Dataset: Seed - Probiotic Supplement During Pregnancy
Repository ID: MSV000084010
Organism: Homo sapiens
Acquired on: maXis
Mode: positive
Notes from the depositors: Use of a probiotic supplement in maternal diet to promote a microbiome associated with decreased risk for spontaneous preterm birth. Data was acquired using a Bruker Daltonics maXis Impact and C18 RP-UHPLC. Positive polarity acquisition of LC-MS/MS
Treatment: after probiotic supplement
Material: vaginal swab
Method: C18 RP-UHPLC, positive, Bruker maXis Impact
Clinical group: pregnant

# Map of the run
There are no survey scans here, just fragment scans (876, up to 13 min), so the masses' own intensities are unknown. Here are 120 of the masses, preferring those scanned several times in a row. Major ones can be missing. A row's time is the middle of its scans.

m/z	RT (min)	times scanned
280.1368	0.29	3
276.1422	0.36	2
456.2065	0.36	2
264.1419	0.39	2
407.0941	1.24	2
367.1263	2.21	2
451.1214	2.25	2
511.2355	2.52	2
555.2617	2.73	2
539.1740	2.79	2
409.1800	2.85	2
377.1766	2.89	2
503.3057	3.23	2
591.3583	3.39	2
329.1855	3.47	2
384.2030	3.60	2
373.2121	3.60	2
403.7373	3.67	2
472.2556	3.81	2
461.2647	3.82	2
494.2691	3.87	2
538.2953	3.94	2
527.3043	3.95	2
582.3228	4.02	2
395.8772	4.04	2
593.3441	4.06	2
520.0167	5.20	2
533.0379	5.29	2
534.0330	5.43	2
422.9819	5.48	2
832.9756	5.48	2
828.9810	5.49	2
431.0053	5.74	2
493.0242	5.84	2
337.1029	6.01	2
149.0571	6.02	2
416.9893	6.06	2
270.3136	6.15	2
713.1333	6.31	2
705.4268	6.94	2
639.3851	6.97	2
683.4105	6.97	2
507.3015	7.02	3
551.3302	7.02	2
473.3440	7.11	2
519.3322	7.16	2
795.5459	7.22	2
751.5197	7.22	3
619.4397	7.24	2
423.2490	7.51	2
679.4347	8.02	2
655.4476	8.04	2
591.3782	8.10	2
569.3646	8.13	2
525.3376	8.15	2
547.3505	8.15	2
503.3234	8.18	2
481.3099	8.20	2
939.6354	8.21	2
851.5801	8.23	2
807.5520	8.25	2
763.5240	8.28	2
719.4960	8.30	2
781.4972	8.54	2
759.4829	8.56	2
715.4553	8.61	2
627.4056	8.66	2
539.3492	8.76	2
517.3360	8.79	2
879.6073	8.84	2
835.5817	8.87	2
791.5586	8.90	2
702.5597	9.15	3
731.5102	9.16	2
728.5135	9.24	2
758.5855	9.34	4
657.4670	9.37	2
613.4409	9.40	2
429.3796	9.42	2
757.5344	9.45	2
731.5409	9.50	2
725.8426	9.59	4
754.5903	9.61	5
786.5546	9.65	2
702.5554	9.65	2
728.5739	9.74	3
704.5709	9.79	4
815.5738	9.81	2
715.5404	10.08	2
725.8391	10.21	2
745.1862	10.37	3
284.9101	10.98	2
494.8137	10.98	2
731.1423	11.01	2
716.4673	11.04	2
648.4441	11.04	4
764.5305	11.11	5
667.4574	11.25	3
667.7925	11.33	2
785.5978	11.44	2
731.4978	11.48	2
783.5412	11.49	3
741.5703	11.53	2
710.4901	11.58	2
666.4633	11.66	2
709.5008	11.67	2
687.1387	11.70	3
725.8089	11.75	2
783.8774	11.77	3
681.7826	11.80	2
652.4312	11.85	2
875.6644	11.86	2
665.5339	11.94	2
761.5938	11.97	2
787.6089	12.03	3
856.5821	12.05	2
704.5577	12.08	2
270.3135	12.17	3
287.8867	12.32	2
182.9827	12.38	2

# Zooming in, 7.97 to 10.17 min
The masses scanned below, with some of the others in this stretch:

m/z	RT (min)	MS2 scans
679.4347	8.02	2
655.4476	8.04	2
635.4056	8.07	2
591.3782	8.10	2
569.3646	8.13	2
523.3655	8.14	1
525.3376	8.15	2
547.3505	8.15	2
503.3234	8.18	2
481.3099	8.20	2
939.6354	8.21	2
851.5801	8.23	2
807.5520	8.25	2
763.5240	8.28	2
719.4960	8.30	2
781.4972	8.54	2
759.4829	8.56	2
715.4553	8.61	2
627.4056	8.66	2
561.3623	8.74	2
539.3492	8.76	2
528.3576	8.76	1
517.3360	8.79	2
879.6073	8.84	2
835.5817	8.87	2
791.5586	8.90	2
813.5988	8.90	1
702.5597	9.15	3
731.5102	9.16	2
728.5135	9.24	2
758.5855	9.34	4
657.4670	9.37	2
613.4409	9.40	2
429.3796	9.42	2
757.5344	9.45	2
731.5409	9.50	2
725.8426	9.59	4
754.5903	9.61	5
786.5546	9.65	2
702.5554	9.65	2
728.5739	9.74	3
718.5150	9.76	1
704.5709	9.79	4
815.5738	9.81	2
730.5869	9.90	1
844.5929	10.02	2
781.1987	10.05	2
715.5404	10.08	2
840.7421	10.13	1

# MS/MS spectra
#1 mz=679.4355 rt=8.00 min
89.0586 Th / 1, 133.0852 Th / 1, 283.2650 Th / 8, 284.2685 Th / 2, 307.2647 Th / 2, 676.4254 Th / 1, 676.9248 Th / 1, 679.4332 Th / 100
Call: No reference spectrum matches. Candidate ion formulas, none certain: C45H59O5+ 0.24. Small ions: 89.0586 C4H9O2+.

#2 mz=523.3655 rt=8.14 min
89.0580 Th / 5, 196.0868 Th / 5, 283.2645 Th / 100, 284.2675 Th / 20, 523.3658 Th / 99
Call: Best ion formula, uncertain: C28H52NaO7+.
Fragment ions: 283.2645 C18H35O2+; 523.3658 precursor

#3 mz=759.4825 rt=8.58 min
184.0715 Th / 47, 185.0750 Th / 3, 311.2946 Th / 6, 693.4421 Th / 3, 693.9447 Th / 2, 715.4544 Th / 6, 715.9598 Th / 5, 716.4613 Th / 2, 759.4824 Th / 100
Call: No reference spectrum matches. No formula scored well.

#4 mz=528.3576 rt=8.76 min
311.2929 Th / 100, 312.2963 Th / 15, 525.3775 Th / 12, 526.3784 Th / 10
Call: Best ion formula, uncertain: C25H54NO8S+.
Possible structures for C25H50O8S [M+NH4]+ (probability): CCCCCCCCCCCCCCCCCC(=O)OCCOCC(O)COCCS(=O)(=O)O (in silico) 0.15; something else 0.85
Fragment ions: 311.2929 C20H39O2+

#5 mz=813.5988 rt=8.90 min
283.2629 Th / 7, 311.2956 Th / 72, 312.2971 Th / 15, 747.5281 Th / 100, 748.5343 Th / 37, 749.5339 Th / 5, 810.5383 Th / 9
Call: Likely formula C42H84O14 ([M+H]+, ion C42H85O14+).
Possible structures for C42H84O14 [M+H]+ (probability): CCCCCCCCCCCCCCCCCC(=O)OCCOCCOCCOCCOCCOCCOCCOCCOCCOCCOCCOCCO 0.49; something else 0.51
Fragment ions: 283.2629 C18H35O2+; 311.2956 C20H39O2+; 747.5281 C40H75O12+

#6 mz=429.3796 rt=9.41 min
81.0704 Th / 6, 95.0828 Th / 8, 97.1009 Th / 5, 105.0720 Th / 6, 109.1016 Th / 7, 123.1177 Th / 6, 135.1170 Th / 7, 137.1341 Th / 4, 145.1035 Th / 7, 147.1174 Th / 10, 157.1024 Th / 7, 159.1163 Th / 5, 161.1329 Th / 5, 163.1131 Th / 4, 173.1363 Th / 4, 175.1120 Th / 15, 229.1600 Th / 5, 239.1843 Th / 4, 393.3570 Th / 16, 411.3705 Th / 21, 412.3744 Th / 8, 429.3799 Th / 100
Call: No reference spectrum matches. Candidate ion formulas, none certain: C23H49N4O3+ 0.08. Precursor loses H2O to 411.3705, 2 H2O to 393.3570. Small ions: 137.1341 C10H17+, 123.1177 C9H15+, 97.1009 C7H13+.

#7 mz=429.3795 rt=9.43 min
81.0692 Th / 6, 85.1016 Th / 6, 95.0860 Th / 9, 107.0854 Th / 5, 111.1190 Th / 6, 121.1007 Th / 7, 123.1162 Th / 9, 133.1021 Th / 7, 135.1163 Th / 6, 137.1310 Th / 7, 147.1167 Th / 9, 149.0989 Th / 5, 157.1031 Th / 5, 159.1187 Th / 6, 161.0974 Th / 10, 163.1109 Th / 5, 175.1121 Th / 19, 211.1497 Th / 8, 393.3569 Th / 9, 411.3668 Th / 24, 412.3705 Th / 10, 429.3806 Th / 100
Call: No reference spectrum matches. No formula scored well. Precursor loses H2O to 411.3668, 2 H2O to 393.3569. Small ions: 85.1016 C6H13+.

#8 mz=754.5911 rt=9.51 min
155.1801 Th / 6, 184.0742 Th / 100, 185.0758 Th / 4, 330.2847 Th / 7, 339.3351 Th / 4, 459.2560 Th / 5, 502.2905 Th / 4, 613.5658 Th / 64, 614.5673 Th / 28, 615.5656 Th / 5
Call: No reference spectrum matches. No formula scored well. Precursor loses C2H8NO4P to 613.5658. Small ions: 155.1801 C11H23+.

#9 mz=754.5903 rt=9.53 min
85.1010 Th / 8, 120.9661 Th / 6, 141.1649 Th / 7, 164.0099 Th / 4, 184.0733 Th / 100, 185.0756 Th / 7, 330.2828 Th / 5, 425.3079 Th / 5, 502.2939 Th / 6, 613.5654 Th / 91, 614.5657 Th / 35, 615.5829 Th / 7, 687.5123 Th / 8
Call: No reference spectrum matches. No formula scored well. Precursor loses C2H8NO4P to 613.5654. Small ions: 141.1649 C10H21+, 85.1010 C6H13+.

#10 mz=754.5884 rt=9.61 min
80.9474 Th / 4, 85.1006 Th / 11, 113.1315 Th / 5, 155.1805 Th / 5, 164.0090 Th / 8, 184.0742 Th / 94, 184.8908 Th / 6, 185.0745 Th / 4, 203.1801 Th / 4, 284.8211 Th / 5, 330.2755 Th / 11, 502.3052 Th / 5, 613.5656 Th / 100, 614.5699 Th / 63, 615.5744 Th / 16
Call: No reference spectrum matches. Candidate ion formulas, none certain: C43H80NO9+ 0.08. Precursor loses C2H8NO4P to 613.5656. Small ions: 85.1006 C6H13+.

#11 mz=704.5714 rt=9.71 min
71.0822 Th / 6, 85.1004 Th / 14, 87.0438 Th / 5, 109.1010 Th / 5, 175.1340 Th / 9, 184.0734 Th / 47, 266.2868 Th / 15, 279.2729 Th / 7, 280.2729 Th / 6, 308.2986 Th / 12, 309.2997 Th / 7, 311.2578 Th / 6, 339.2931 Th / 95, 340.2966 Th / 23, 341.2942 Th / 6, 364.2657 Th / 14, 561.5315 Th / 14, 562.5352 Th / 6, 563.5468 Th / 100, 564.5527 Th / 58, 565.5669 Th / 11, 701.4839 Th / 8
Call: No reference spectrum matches. No formula scored well. Precursor loses C2H8NO4P to 563.5468. Small ions: 87.0438 C4H7O2+, 85.1004 C6H13+.

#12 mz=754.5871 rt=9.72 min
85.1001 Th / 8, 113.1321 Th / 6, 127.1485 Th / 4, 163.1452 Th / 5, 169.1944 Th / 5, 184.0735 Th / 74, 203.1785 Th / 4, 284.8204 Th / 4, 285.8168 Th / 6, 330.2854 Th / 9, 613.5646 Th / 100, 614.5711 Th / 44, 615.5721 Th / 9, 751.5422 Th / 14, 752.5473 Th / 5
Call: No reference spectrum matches. No formula scored well. Precursor loses C2H8NO4P to 613.5646. Small ions: 113.1321 C8H17+, 85.1001 C6H13+.

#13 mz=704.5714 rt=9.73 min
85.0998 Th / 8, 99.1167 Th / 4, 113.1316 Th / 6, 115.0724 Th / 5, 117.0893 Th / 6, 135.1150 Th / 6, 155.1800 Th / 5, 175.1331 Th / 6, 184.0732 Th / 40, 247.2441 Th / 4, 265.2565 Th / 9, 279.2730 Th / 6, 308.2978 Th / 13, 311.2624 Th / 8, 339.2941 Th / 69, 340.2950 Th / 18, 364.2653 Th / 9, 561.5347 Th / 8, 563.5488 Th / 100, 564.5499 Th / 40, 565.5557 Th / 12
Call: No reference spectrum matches. No formula scored well. Precursor loses C2H8NO4P to 563.5488. Small ions: 155.1800 C11H23+, 113.1316 C8H17+, 85.0998 C6H13+.

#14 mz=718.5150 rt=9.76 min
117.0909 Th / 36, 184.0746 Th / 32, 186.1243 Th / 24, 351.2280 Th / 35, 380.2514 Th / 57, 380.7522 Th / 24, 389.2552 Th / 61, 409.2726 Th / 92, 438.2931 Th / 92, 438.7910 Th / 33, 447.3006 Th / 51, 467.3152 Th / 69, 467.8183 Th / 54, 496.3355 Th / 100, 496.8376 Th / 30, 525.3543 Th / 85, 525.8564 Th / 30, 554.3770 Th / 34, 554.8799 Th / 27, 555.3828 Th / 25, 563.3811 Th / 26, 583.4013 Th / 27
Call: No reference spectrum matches. Candidate ion formulas, none certain: C38H72NO11+ 0.10.

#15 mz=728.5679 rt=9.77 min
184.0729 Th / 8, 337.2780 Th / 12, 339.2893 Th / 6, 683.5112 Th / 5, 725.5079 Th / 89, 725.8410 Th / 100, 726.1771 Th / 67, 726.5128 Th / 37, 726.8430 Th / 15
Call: Best ion formula, uncertain: C41H79NO7P+. This scan alone may not settle the call. Some main peaks are unassigned, so the spectrum may be mixed.

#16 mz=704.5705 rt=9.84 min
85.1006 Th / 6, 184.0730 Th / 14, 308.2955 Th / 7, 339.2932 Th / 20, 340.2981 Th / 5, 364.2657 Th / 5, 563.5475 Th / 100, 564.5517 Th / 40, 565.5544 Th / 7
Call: Composition C39H79NO7P+; not identified further.

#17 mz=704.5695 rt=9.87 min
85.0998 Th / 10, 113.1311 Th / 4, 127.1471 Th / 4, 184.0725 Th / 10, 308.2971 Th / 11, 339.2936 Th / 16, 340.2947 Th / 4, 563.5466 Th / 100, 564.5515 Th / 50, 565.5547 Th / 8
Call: Composition C39H79NO7P+; not identified further. Class: Glycerophospholipids.
Fragment ions: 85.0998 C6H13+; 113.1311 C8H17+; 127.1471 C9H19+; 184.0725 C5H15NO4P+; 308.2971 C20H38NO+; 563.5466 C37H71O3+ (C2H8NO4P lost)

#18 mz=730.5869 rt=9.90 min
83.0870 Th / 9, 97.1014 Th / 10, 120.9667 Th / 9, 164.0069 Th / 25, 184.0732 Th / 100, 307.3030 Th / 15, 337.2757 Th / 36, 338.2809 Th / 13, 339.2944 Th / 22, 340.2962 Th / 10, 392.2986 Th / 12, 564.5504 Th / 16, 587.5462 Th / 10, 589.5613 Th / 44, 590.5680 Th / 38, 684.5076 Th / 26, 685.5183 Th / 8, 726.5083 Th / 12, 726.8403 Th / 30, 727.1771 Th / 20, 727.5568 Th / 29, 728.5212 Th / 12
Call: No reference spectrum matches. No formula scored well. Small ions: 97.1014 C7H13+, 83.0870 C6H11+.

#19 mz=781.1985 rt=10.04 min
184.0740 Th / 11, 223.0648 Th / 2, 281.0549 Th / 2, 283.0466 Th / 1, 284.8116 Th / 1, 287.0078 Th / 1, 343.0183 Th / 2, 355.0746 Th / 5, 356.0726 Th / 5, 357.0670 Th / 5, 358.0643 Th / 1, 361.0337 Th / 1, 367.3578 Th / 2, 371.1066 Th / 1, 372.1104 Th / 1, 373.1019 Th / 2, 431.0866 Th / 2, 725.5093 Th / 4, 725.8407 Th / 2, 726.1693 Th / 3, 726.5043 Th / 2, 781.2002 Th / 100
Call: Reads as siloxane background ion. This scan alone may not settle the call.

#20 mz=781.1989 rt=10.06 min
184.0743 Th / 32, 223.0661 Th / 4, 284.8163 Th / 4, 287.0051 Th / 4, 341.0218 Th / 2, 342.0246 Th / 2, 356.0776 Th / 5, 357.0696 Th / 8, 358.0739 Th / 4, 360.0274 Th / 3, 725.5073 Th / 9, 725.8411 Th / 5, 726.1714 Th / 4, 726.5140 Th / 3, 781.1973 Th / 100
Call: Reads as siloxane background ion. This scan alone may not settle the call.

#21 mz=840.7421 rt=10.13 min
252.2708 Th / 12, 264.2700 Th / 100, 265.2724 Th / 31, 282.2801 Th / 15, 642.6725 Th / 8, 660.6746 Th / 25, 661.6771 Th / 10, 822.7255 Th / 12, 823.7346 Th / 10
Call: Likely the lipid HexCer 44:1;O2 (C50H97NO8, [M+H]+).
Fragment ions: 252.2708 C17H34N+; 264.2700 C18H34N+; 282.2801 C18H36NO+; 822.7255 C50H96NO7+ (H2O lost)

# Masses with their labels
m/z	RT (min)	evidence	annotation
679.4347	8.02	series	probably an ethoxylated polymer, in a series with steps of C2H4O
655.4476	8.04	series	probably an ethoxylated polymer, in a series with steps of C2H4O
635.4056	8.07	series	probably an ethoxylated polymer, in a series with steps of C2H4O
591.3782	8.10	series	probably an ethoxylated polymer, in a series with steps of C2H4O
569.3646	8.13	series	probably an ethoxylated polymer, in a series with steps of C2H4O
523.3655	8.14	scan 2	tentatively C28H52NaO7+, in a PEG-type series, so probably a contaminant
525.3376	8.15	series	probably an ethoxylated polymer, in a series with steps of C2H4O
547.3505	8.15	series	probably an ethoxylated polymer, in a series with steps of C2H4O
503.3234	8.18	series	probably an ethoxylated polymer, in a series with steps of C2H4O
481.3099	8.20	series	probably an ethoxylated polymer, in a series with steps of C2H4O
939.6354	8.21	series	probably an ethoxylated polymer, in a series with steps of C2H4O
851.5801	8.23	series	probably an ethoxylated polymer, in a series with steps of C2H4O
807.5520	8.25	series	probably an ethoxylated polymer, in a series with steps of C2H4O
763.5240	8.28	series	probably an ethoxylated polymer, in a series with steps of C2H4O
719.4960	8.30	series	probably an ethoxylated polymer, in a series with steps of C2H4O
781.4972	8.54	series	probably an ethoxylated polymer, in a series with steps of C2H4O
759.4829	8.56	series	probably an ethoxylated polymer, in a series with steps of C2H4O
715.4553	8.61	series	probably an ethoxylated polymer, in a series with steps of C2H4O
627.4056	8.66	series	probably an ethoxylated polymer, in a series with steps of C2H4O
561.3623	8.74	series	probably an ethoxylated polymer, in a series with steps of C2H4O
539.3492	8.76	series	probably an ethoxylated polymer, in a series with steps of C2H4O
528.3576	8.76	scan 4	tentatively C25H54NO8S+
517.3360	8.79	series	probably an ethoxylated polymer, in a series with steps of C2H4O
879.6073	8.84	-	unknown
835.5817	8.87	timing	probably [M+Na]+ of the molecule that gives 813.5988 (C42H84O14)
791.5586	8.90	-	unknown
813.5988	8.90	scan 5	probably C42H84O14 [M+H]+
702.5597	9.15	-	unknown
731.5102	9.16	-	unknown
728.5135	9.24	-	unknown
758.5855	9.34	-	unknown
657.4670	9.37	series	probably an ethoxylated polymer, in a series with steps of C2H4O
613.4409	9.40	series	probably an ethoxylated polymer, in a series with steps of C2H4O
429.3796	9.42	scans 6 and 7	unknown
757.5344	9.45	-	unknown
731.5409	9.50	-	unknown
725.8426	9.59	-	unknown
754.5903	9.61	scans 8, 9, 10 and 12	unknown
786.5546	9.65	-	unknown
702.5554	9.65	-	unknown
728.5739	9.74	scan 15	tentatively C41H79NO7P+ (the spectrum may be mixed)
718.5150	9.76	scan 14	unknown
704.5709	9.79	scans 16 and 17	probably C39H79NO7P+
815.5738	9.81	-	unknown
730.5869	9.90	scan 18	unknown
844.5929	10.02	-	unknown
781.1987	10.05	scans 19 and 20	probably a siloxane background ion
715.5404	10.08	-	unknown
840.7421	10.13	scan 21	likely HexCer 44:1;O2, C50H97NO8 [M+H]+

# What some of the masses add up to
- At 8.90 min, 2 masses probably come from one molecule, C42H84O14: 813.5988 [M+H]+ and 835.5817 [M+Na]+.